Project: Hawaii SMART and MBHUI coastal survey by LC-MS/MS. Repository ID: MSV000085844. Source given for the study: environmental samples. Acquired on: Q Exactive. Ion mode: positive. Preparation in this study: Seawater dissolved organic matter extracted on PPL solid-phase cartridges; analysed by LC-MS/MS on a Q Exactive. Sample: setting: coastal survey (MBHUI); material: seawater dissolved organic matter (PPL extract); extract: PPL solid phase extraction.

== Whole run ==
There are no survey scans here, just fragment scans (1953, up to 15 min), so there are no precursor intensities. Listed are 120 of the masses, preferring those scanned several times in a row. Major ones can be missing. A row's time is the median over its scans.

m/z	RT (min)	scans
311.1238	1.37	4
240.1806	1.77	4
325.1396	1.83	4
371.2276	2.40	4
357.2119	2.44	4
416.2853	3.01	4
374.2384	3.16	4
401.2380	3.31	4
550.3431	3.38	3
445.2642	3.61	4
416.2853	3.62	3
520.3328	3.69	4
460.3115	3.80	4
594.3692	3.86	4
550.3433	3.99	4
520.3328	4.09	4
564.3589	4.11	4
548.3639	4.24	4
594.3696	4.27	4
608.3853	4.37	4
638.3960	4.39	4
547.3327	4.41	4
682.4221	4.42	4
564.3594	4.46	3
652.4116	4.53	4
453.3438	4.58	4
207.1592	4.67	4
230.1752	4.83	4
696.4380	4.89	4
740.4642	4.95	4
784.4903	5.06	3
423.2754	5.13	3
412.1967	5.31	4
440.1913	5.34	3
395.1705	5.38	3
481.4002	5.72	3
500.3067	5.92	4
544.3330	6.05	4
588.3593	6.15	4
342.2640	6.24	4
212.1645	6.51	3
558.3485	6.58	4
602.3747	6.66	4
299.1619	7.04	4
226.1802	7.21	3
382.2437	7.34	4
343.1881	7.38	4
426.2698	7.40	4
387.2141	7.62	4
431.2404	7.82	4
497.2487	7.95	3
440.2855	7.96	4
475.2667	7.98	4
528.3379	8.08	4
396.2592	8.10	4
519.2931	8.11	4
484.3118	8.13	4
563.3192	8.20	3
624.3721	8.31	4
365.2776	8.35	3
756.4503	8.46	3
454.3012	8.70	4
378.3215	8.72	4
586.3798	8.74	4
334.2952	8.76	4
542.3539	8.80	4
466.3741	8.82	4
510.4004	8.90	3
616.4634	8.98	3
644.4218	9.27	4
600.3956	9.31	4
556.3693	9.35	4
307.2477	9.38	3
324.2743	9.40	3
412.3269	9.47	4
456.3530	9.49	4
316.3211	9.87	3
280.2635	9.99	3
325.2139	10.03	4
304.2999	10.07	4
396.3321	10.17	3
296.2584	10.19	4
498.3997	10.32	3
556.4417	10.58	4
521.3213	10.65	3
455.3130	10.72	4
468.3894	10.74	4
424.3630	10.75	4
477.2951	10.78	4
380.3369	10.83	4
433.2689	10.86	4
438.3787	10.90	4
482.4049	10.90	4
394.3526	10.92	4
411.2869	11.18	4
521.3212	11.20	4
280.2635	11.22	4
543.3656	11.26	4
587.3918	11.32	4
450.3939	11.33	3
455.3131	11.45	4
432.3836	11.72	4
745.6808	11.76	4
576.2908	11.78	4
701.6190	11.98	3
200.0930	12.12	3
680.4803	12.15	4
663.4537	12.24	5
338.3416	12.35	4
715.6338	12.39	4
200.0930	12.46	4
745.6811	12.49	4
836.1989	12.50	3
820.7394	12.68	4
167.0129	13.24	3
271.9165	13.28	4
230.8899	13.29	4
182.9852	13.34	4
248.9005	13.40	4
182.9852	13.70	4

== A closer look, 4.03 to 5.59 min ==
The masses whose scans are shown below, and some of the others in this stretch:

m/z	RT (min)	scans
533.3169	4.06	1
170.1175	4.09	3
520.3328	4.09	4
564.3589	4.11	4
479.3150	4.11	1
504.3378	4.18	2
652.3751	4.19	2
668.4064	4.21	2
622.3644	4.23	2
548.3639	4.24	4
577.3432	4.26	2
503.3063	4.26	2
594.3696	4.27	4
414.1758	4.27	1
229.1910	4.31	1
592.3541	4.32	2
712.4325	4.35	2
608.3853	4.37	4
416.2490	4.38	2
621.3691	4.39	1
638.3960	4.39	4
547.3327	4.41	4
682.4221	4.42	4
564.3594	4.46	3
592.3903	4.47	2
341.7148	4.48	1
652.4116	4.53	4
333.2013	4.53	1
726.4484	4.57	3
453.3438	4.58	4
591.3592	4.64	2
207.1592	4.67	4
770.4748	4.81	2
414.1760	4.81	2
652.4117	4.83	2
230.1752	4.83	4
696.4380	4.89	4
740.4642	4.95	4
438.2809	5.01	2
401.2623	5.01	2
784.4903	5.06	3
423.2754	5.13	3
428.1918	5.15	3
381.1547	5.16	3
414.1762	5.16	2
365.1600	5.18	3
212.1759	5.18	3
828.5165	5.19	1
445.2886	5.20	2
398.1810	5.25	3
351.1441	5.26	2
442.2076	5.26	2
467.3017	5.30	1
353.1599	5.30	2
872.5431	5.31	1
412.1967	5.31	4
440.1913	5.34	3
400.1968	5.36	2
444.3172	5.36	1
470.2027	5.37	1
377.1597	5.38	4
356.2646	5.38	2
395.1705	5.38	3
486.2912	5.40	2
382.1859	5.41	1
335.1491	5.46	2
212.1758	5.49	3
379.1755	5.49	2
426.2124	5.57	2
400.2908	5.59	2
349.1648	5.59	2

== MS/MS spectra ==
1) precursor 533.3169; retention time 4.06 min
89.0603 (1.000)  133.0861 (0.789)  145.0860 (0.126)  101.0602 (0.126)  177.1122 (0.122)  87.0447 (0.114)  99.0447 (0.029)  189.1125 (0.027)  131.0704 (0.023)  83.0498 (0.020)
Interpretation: [M+H]+ of C23H48O13; a weak lead is OCCOCCOCCOCC(COCCOCCO)(COCCOCCO)COCCOCCO or something close to it. Confidence 0.50.
Fragment ions:
87.0447 C4H7O2+
89.0603 C4H9O2+
101.0602 C5H9O2+
145.0860 C7H13O3+
177.1122 C8H17O4+

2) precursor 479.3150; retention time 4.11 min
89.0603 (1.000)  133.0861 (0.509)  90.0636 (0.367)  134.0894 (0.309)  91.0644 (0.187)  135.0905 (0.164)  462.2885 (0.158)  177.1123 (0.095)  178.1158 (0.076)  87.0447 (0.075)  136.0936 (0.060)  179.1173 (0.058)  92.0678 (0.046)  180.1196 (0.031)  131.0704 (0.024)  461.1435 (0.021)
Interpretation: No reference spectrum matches. Formula: undetermined. Low-mass fragments fit 89.0603 C4H9O2+, 87.0447 C4H7O2+. Often a marker: 89.0603 (polyethylene glycol unit); isomers are possible.

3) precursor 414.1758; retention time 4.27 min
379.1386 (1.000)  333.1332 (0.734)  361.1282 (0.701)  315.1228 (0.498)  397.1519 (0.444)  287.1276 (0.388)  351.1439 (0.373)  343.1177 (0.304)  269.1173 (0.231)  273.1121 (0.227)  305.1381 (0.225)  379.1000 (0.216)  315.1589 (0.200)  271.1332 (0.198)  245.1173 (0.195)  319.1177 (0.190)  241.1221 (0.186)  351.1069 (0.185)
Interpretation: Ion C19H28NO9+, likely [M+NH4]+ of C19H24O9; structure open. Confidence 0.98.
Fragment ions:
241.1221 C16H17O2+
245.1173 C15H17O3+
269.1173 C17H17O3+
271.1332 C17H19O3+
273.1121 C16H17O4+
315.1228 C18H19O5+
319.1177 C17H19O6+
333.1332 C18H21O6+
343.1177 C19H19O6+
351.1439 C18H23O7+
361.1282 C19H21O7+
397.1519 C19H25O9+

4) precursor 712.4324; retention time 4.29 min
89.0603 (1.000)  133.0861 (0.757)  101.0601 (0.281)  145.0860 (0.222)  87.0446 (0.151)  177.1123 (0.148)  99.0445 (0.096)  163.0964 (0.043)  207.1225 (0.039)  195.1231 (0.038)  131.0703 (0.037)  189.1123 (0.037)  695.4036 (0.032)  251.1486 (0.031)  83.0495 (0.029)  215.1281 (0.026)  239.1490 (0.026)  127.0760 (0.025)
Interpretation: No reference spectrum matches. Formula: undetermined. Low-mass fragments fit 145.0860 C7H13O3+, 101.0601 C5H9O2+, 99.0445 C5H7O2+, 89.0603 C4H9O2+, 87.0446 C4H7O2+. Often a marker: 89.0603 (polyethylene glycol unit); isomers are possible.

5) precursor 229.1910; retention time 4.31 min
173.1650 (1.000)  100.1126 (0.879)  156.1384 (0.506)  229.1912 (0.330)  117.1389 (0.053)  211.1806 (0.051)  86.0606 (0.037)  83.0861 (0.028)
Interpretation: [M+H]+ of C12H24N2O2, probably N-[6-(propanoylamino)hexyl]propanamide, CCC(=O)NCCCCCCNC(=O)CC. Confidence 0.74. Likely class: Carboxylic acids and derivatives.
Fragment ions:
100.1126 C6H14N+
117.1389 C6H17N2+
156.1384 C9H18NO+ (piece *CCCCCCNC(=O)CC)
173.1650 C9H21N2O+ (piece *NCCCCCCNC(=O)CC)
211.1806 C12H23N2O+
229.1912 C12H25N2O2+ (precursor)
Ranked candidates for C12H24N2O2 [M+H]+:
N-[6-(propanoylamino)hexyl]propanamide, CCC(=O)NCCCCCCNC(=O)CC, p=74%
other, p=26%

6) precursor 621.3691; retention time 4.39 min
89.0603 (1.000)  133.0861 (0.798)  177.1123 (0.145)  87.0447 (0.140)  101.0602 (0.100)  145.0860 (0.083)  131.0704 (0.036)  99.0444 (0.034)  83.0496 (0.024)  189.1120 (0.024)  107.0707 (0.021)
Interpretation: Ion formula probably C27H57O15+. Confidence 0.89.
Fragment ions:
87.0447 C4H7O2+
89.0603 C4H9O2+
101.0602 C5H9O2+
145.0860 C7H13O3+
177.1123 C8H17O4+

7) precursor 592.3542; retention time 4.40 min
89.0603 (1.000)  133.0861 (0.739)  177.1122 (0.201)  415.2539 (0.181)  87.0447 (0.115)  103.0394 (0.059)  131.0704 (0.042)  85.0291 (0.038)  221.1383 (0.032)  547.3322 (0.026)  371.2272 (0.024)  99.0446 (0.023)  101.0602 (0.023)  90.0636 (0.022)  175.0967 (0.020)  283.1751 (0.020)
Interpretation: Ion C25H54NO14+, likely [M+NH4]+ of C25H50O14; structure open. Confidence 0.83. Likely class: Carboxylic acids and derivatives.
Fragment ions:
87.0447 C4H7O2+
89.0603 C4H9O2+
103.0394 C4H7O3+
131.0704 C6H11O3+
177.1122 C8H17O4+
415.2539 C18H39O10+
Ranked candidates for C25H50O14 [M+NH4]+:
O=C(O)CCOCCOCCOCCOCCOCCOCCOCCOCCOCCOCCOCCO, p=13%
O=COCCOCCOCCOCCOCCOCCOCCOCCOCCOCCOCCOCCO (in silico), p=12%
COC(=O)COCCOCCOCCOCCOCCOCCOCCOCCOCCOCCOCCO, p=9%
other, p=66%

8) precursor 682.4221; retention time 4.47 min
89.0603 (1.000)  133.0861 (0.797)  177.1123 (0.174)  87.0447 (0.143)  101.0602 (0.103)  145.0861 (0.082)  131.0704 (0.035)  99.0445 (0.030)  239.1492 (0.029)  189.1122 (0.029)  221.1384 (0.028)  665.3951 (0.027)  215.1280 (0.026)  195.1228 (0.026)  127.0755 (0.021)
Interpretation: Ion C29H64NO16+, likely [M+NH4]+ of C29H60O16; structure open. Confidence 0.79.
Fragment ions:
87.0447 C4H7O2+
89.0603 C4H9O2+
101.0602 C5H9O2+
145.0861 C7H13O3+
177.1123 C8H17O4+
Ranked candidates for C29H60O16 [M+NH4]+:
OCCOCCOCCOCCOCCOCCOCCOCC(O)COCCOCCOCCOCCOCCOCCO (in silico), p=9%
COC(O)COCCOCCOCCOCCOCCOCCOCCOCCOCCOCCOCCOCCOCCO, p=5%
OCCOCCOCCOCCOCCOCCOCC(O)CC(O)COCCOCCOCCOCCOCCOCCO (in silico), p=3%
other, p=83%

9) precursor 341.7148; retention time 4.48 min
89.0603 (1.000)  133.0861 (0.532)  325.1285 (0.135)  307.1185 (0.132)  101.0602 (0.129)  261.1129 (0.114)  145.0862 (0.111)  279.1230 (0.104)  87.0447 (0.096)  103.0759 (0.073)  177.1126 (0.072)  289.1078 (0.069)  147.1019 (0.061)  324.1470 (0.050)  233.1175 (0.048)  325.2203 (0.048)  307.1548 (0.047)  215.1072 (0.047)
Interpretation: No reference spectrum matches. Formula: undetermined. Low-mass fragments fit 103.0759 C5H11O2+, 101.0602 C5H9O2+, 89.0603 C4H9O2+, 87.0447 C4H7O2+. Often a marker: 89.0603 (polyethylene glycol unit); isomers are possible.

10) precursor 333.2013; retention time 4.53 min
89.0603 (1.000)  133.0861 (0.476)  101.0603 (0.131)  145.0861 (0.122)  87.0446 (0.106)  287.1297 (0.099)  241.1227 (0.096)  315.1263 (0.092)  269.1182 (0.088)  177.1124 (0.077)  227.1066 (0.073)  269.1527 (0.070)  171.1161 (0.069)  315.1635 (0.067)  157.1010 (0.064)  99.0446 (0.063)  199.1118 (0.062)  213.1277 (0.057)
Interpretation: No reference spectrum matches. Candidate ion formulas, none certain: C15H29N2O6+ 0.14. Low-mass fragments fit 145.0861 C7H13O3+, 101.0603 C5H9O2+, 99.0446 C5H7O2+, 89.0603 C4H9O2+, 87.0446 C4H7O2+. Often a marker: 89.0603 (polyethylene glycol unit); isomers are possible.

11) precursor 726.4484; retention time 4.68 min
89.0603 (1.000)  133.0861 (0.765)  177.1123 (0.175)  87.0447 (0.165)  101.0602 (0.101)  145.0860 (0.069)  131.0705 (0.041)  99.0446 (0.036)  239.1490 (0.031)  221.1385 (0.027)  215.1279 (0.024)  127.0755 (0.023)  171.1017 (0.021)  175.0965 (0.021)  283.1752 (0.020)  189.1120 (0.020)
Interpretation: Ion C31H68NO17+, likely [M+NH4]+ of C31H64O17; structure open. Confidence 0.81. Likely class: Glycerolipids.
Fragment ions:
87.0447 C4H7O2+
89.0603 C4H9O2+
101.0602 C5H9O2+
131.0705 C6H11O3+
145.0860 C7H13O3+
177.1123 C8H17O4+
Ranked candidates for C31H64O17 [M+NH4]+:
OCCOCCOCCOCCOCCOCCOCCOCC(O)COCCOCCOCCOCCOCCOCCOCCO (in silico), p=7%
OCCOCCOCCOCCOCCOCCOCCOCCOCC(O)COCCOCCOCCOCCOCCOCCO (in silico), p=3%
other, p=90%

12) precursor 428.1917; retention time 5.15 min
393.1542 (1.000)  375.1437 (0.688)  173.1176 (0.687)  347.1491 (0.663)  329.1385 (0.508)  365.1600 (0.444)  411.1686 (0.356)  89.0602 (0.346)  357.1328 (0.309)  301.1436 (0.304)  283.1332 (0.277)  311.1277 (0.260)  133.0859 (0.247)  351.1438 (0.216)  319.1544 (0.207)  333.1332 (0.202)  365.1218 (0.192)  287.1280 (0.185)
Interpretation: Ion C20H30NO9+, likely [M+NH4]+ of C20H26O9; structure open. Confidence 0.94.
Fragment ions:
89.0602 C4H9O2+
173.1176 C9H17O3+
283.1332 C18H19O3+
287.1280 C17H19O4+
301.1436 C18H21O4+
311.1277 C19H19O4+
319.1544 C18H23O5+
329.1385 C19H21O5+
347.1491 C19H23O6+
351.1438 C18H23O7+
365.1600 C19H25O7+

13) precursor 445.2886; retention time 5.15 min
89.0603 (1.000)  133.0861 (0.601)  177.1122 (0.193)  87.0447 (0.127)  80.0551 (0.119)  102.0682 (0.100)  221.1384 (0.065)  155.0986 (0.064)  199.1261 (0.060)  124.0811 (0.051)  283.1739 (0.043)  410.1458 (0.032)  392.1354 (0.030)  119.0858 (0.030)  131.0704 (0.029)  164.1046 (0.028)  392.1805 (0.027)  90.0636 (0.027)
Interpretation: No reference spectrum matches. Formula: undetermined. Low-mass fragments fit 89.0603 C4H9O2+, 87.0447 C4H7O2+. Often a marker: 89.0603 (polyethylene glycol unit); isomers are possible.

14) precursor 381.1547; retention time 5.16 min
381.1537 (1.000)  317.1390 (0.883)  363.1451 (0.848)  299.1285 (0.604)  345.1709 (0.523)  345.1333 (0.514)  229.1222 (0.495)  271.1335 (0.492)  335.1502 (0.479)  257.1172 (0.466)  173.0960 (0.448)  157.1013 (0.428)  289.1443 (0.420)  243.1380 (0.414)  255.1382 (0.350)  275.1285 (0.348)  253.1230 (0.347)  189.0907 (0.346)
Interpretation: Composition C19H25O8+; not identified further. Confidence 1.00.
Fragment ions:
157.1013 C12H13+
173.0960 C12H13O+
189.0907 C12H13O2+
229.1222 C15H17O2+
243.1380 C16H19O2+
253.1230 C17H17O2+
255.1382 C17H19O2+
257.1172 C16H17O3+
271.1335 C17H19O3+
275.1285 C16H19O4+
289.1443 C17H21O4+
299.1285 C18H19O4+
317.1390 C18H21O5+
335.1502 C18H23O6+
345.1333 C19H21O6+
363.1451 C19H23O7+
381.1537 C19H25O8+ (precursor)

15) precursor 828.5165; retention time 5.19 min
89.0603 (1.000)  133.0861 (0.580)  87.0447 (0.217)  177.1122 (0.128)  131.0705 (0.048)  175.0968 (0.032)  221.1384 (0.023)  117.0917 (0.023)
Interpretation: [M+NH4]+ of C36H74O19, probably OCCOCCOCCOCCOCCOCCOCCOCCOCCOCCOCCOCCOCCOCCOCCOCCOCCOCCO. Confidence 0.70. Likely class: Organooxygen compounds.
Fragment ions:
87.0447 C4H7O2+
89.0603 C4H9O2+ (piece *CCOCCO)
131.0705 C6H11O3+
177.1122 C8H17O4+ (piece *CCOCCOCCOCCO)
Ranked candidates for C36H74O19 [M+NH4]+:
OCCOCCOCCOCCOCCOCCOCCOCCOCCOCCOCCOCCOCCOCCOCCOCCOCCOCCO, p=70%
other, p=30%

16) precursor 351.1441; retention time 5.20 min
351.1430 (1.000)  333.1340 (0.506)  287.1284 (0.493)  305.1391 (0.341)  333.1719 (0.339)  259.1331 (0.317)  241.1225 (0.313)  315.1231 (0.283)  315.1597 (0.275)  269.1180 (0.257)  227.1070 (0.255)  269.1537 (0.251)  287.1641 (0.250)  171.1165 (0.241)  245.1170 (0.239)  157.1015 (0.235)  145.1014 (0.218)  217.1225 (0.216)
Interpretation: Composition C18H23O7+; not identified further. Confidence 1.00.
Fragment ions:
145.1014 C11H13+
157.1015 C12H13+
171.1165 C13H15+
217.1225 C14H17O2+
227.1070 C15H15O2+
241.1225 C16H17O2+
259.1331 C16H19O3+
269.1180 C17H17O3+
287.1284 C17H19O4+
305.1391 C17H21O5+
315.1231 C18H19O5+
333.1340 C18H21O6+
351.1430 C18H23O7+ (precursor)

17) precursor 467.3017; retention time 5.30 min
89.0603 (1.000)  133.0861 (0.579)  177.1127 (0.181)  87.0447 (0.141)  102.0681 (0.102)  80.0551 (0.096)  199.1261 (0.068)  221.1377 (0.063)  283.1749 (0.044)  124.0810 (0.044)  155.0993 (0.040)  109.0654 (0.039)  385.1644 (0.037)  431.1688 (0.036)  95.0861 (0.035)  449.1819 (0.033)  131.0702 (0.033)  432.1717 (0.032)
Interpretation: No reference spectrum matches. Candidate ion formulas, none certain: C26H43O7+ 0.12. Low-mass fragments fit 89.0603 C4H9O2+, 87.0447 C4H7O2+. Often a marker: 89.0603 (polyethylene glycol unit); isomers are possible.

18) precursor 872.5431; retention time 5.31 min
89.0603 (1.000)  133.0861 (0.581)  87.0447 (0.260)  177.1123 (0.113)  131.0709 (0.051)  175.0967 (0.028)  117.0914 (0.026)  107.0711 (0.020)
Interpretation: [M+NH4]+ of C38H78O20, probably OCCOCCOCCOCCOCCOCCOCCOCCOCCOCCOCCOCCOCCOCCOCCOCCOCCOCCOCCO. Confidence 0.73. Likely class: Organooxygen compounds.
Fragment ions:
87.0447 C4H7O2+
89.0603 C4H9O2+ (piece *CCOCCO)
131.0709 C6H11O3+
177.1123 C8H17O4+ (piece *CCOCCOCCOCCO)
Ranked candidates for C38H78O20 [M+NH4]+:
OCCOCCOCCOCCOCCOCCOCCOCCOCCOCCOCCOCCOCCOCCOCCOCCOCCOCCOCCO, p=73%
other, p=27%

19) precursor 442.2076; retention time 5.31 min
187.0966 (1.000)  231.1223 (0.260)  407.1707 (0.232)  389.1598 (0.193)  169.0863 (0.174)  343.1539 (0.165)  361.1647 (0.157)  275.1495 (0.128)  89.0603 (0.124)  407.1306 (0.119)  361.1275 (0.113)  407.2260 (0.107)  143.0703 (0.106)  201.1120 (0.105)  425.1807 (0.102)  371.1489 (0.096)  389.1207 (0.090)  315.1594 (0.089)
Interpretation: Ion C21H32NO9+, likely [M+NH4]+ of C21H28O9; structure open. Confidence 0.95.
Fragment ions:
89.0603 C4H9O2+
143.0703 C7H11O3+
169.0863 C9H13O3+
187.0966 C9H15O4+
201.1120 C10H17O4+
275.1495 C13H23O6+
315.1594 C19H23O4+
361.1647 C20H25O6+
371.1489 C21H23O6+
389.1598 C21H25O7+
407.1707 C21H27O8+
425.1807 C21H29O9+

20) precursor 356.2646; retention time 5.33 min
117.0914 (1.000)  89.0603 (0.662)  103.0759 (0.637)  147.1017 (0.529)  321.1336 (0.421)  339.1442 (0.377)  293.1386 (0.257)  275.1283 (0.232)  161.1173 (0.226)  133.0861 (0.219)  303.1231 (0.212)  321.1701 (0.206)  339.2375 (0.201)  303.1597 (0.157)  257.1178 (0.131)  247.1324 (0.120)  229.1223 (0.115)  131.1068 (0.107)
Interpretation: Ion C16H38NO7+, likely [M+NH4]+ of C16H34O7; structure open. Confidence 0.95. Likely class: Organooxygen compounds.
Fragment ions:
89.0603 C4H9O2+
103.0759 C5H11O2+
117.0914 C6H13O2+
131.1068 C7H15O2+
147.1017 C7H15O3+
161.1173 C8H17O3+

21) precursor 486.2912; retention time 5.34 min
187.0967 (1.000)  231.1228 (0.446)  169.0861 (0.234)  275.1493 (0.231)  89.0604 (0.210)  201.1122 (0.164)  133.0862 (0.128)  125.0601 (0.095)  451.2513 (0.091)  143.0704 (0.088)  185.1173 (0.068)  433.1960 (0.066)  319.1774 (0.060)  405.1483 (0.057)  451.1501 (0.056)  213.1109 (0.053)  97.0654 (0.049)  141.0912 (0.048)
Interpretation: Ion C21H44NO11+, likely [M+NH4]+ of C21H40O11; structure open. Confidence 0.91.
Fragment ions:
89.0604 C4H9O2+
97.0654 C6H9O+
125.0601 C7H9O2+
141.0912 C8H13O2+
143.0704 C7H11O3+
169.0861 C9H13O3+
185.1173 C10H17O3+
187.0967 C9H15O4+
201.1122 C10H17O4+
231.1228 C11H19O5+
Ranked candidates for C21H40O11 [M+NH4]+:
O=C(O)CCCCCC(=O)OCCOCCOCCOCCOCCOCCOCCO (in silico), p=16%
other, p=84%

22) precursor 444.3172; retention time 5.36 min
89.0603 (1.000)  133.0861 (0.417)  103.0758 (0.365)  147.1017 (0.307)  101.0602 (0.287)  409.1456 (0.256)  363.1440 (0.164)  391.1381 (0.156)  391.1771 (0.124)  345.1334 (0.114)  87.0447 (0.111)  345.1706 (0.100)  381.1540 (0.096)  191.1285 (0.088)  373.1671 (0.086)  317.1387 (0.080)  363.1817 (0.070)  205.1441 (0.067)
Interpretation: Ion C20H46NO9+, likely [M+NH4]+ of C20H42O9; structure open. Confidence 0.96. Likely class: Organooxygen compounds.
Fragment ions:
87.0447 C4H7O2+
89.0603 C4H9O2+
101.0602 C5H9O2+
103.0758 C5H11O2+
147.1017 C7H15O3+
191.1285 C9H19O4+
205.1441 C10H21O4+

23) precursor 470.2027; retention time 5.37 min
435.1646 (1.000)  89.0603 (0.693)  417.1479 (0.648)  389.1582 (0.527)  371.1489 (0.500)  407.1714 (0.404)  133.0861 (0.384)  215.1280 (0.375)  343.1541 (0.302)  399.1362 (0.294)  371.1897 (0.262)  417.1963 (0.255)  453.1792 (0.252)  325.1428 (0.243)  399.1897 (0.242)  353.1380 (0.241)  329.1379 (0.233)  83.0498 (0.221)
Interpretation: Composition C22H32NO10+; not identified further. Confidence 1.00.
Fragment ions:
83.0498 C5H7O+
89.0603 C4H9O2+
215.1280 C11H19O4+
343.1541 C20H23O5+
371.1489 C21H23O6+
399.1897 C19H29NO8+•
407.1714 C21H27O8+

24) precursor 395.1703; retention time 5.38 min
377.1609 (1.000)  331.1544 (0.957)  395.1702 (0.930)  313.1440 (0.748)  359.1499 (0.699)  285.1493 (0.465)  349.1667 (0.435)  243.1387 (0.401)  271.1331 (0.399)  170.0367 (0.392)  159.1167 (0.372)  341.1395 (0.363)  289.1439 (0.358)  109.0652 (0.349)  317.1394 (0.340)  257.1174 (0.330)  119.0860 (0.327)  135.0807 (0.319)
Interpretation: Composition C20H27O8+; not identified further. Confidence 1.00.
Fragment ions:
109.0652 C7H9O+
119.0860 C9H11+
135.0807 C9H11O+
159.1167 C12H15+
170.0367 C11H6O2+•
243.1387 C16H19O2+
257.1174 C16H17O3+
271.1331 C17H19O3+
285.1493 C18H21O3+
289.1439 C17H21O4+
313.1440 C19H21O4+
317.1394 C18H21O5+
331.1544 C19H23O5+
341.1395 C20H21O5+
349.1667 C19H25O6+
359.1499 C20H23O6+
377.1609 C20H25O7+
395.1702 C20H27O8+ (precursor)

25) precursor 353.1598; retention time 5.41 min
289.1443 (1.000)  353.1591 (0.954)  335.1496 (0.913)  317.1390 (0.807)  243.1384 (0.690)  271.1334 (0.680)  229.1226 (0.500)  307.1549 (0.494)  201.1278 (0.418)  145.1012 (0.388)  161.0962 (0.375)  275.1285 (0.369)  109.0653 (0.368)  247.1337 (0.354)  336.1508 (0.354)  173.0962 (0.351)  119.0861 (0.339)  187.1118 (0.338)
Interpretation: Ion C18H25O7+, likely [M+H]+ of C18H24O7; structure open. Confidence 0.88.
Fragment ions:
109.0653 C7H9O+
119.0861 C9H11+
145.1012 C11H13+
161.0962 C11H13O+
173.0962 C12H13O+
187.1118 C13H15O+
201.1278 C14H17O+
229.1226 C15H17O2+
243.1384 C16H19O2+
247.1337 C15H19O3+
271.1334 C17H19O3+
275.1285 C16H19O4+
289.1443 C17H21O4+
307.1549 C17H23O5+
317.1390 C18H21O5+
335.1496 C18H23O6+
353.1591 C18H25O7+ (precursor)

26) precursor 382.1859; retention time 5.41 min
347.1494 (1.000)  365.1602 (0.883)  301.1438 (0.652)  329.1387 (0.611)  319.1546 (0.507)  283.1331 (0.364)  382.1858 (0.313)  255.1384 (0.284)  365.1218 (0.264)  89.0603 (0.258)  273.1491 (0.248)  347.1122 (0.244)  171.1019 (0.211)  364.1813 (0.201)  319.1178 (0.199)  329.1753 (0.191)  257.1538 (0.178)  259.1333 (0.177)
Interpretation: Ion C19H28NO7+, likely [M+NH4]+ of C19H24O7; structure open. Confidence 0.95.
Fragment ions:
89.0603 C4H9O2+
171.1019 C9H15O3+
255.1384 C17H19O2+
257.1538 C17H21O2+
259.1333 C16H19O3+
273.1491 C17H21O3+
283.1331 C18H19O3+
301.1438 C18H21O4+
319.1178 C17H19O6+
319.1546 C18H23O5+
329.1387 C19H21O5+
347.1494 C19H23O6+
365.1602 C19H25O7+
382.1858 C19H28NO7+ (precursor)

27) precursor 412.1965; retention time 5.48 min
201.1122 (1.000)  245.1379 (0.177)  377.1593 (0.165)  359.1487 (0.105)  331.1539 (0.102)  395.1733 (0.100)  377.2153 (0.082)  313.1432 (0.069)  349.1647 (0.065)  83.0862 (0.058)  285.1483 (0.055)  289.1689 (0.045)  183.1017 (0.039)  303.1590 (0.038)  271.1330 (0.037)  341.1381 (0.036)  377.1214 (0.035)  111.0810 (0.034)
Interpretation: Ion C20H30NO8+, likely [M+NH4]+ of C20H26O8; structure open. Confidence 0.95.
Fragment ions:
83.0862 C6H11+
201.1122 C10H17O4+
349.1647 C19H25O6+

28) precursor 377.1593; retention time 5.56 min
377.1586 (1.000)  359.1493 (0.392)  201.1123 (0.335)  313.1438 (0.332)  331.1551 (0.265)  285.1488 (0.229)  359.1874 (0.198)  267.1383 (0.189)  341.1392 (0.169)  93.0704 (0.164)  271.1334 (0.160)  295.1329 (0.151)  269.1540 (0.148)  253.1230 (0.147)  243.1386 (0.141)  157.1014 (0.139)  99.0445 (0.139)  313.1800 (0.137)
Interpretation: Comes out with scan 27, and the two masses fit one molecule, C20H26O8, as [M+NH4]+ there and [M+H-H2O]+ here. The ion is then C20H25O7+.
Fragment ions:
93.0704 C7H9+
99.0445 C5H7O2+
157.1014 C12H13+
201.1123 C10H17O4+
243.1386 C16H19O2+
253.1230 C17H17O2+
267.1383 C18H19O2+
269.1540 C18H21O2+
271.1334 C17H19O3+
285.1488 C18H21O3+
295.1329 C19H19O3+
313.1438 C19H21O4+
331.1551 C19H23O5+
341.1392 C20H21O5+
359.1493 C20H23O6+
377.1586 C20H25O7+ (precursor)

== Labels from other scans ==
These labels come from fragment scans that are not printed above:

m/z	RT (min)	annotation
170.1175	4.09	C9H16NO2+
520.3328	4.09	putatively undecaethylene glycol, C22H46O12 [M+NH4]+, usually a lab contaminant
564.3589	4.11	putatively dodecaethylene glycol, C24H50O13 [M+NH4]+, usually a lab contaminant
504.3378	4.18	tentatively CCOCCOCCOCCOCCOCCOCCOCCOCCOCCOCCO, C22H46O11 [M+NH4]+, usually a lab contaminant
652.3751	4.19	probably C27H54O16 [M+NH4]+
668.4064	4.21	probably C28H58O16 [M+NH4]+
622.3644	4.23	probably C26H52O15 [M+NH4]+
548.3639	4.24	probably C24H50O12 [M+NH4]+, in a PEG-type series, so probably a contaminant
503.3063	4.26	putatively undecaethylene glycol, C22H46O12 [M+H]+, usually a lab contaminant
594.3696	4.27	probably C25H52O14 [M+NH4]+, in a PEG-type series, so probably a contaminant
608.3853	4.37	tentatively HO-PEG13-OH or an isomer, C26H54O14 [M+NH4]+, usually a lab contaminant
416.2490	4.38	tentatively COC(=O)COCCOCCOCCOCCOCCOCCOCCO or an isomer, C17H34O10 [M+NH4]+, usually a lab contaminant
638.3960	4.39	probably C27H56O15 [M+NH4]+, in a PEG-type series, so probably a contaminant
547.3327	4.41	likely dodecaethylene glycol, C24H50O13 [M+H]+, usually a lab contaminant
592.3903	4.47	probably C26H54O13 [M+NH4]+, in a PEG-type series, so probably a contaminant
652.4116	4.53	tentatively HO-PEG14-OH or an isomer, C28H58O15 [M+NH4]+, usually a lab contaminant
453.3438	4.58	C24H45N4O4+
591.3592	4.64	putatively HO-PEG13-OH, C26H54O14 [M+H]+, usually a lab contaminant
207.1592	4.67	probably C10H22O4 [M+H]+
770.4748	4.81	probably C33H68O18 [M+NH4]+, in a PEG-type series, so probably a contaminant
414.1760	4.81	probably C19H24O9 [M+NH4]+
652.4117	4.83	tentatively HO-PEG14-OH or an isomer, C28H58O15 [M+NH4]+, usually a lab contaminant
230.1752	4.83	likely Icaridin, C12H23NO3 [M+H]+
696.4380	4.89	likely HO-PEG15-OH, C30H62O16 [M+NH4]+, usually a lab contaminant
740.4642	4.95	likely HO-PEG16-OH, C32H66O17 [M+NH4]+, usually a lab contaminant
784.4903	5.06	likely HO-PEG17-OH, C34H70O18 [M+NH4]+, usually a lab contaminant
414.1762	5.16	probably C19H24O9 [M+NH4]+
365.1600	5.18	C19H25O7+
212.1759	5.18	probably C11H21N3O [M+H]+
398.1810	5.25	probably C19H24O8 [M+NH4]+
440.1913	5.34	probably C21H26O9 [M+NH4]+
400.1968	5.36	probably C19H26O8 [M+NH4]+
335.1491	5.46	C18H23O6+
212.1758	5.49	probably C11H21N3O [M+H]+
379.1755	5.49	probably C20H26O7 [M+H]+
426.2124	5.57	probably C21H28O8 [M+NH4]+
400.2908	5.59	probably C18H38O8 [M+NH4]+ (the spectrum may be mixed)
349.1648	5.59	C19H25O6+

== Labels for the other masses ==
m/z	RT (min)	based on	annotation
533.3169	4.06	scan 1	tentatively OCCOCCOCCOCC(COCCOCCO)(COCCOCCO)COCCOCCO or an isomer, C23H48O13 [M+H]+, usually a lab contaminant
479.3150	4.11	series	likely a PEG-type polymer or detergent, in a series with steps of C2H4O
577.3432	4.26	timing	probably [M+H]+ of the molecule that gives 594.3696 (C25H52O14), in a PEG-type series, so probably a contaminant
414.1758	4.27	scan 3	probably C19H24O9 [M+NH4]+
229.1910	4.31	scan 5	likely N-[6-(propanoylamino)hexyl]propanamide, C12H24N2O2 [M+H]+
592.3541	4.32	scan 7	probably C25H50O14 [M+NH4]+
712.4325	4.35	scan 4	unknown
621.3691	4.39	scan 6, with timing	probably [M+H]+ of the molecule that gives 638.3960 (C27H56O15), in a PEG-type series, so probably a contaminant
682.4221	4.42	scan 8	probably C29H60O16 [M+NH4]+, in a PEG-type series, so probably a contaminant
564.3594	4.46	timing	probably [M+NH4]+ of the molecule that gives 547.3327 (likely dodecaethylene glycol), usually a lab contaminant
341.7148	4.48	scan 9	unknown
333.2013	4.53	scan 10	unknown
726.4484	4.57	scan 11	probably C31H64O17 [M+NH4]+, in a PEG-type series, so probably a contaminant
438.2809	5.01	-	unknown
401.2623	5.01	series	likely a PEG-type polymer or detergent, in a series with steps of C2H4O
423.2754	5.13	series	likely a PEG-type polymer or detergent, in a series with steps of C2H4O
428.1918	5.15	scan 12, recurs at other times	probably C20H26O9 [M+NH4]+ (perhaps background, or a peak's tail)
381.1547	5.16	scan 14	C19H25O8+
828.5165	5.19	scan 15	likely OCCOCCOCCOCCOCCOCCOCCOCCOCCOCCOCCOCCOCCOCCOCCOCCOCCOCCO, C36H74O19 [M+NH4]+, usually a lab contaminant
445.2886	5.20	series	likely a PEG-type polymer or detergent, in a series with steps of C2H4O
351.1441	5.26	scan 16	C18H23O7+
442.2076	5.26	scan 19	probably C21H28O9 [M+NH4]+
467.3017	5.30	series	likely a PEG-type polymer or detergent, in a series with steps of C2H4O
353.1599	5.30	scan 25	probably C18H24O7 [M+H]+
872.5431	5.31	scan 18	likely OCCOCCOCCOCCOCCOCCOCCOCCOCCOCCOCCOCCOCCOCCOCCOCCOCCOCCOCCO, C38H78O20 [M+NH4]+, usually a lab contaminant
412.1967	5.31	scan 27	probably C20H26O8 [M+NH4]+
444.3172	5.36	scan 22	probably C20H42O9 [M+NH4]+
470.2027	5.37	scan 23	C22H32NO10+
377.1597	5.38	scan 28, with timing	probably [M+H-H2O]+ of the molecule that gives 412.1967 (C20H26O8)
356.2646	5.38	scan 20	probably C16H34O7 [M+NH4]+
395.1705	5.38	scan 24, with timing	probably [M+H]+ of the molecule that gives 412.1967 (C20H26O8)
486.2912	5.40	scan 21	probably C21H40O11 [M+NH4]+, in a PEG-type series, so probably a contaminant
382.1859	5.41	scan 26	probably C19H24O7 [M+NH4]+

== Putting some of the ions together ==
- At 4.27 min, 2 masses probably come from one molecule, C25H52O14, in a PEG-type series, so probably a contaminant: 594.3696 [M+NH4]+ and 577.3432 [M+H]+.
- At 4.39 min, 2 masses probably come from one molecule, C27H56O15, in a PEG-type series, so probably a contaminant: 638.3960 [M+NH4]+ and 621.3691 [M+H]+.
- At 4.41 min, 2 masses probably come from one molecule, likely dodecaethylene glycol (C24H50O13), usually a lab contaminant: 547.3327 [M+H]+ and 564.3594 [M+NH4]+.
- At 5.31 min, 3 masses probably come from one molecule, C20H26O8: 412.1967 [M+NH4]+, 395.1705 [M+H]+ and 377.1597 [M+H-H2O]+.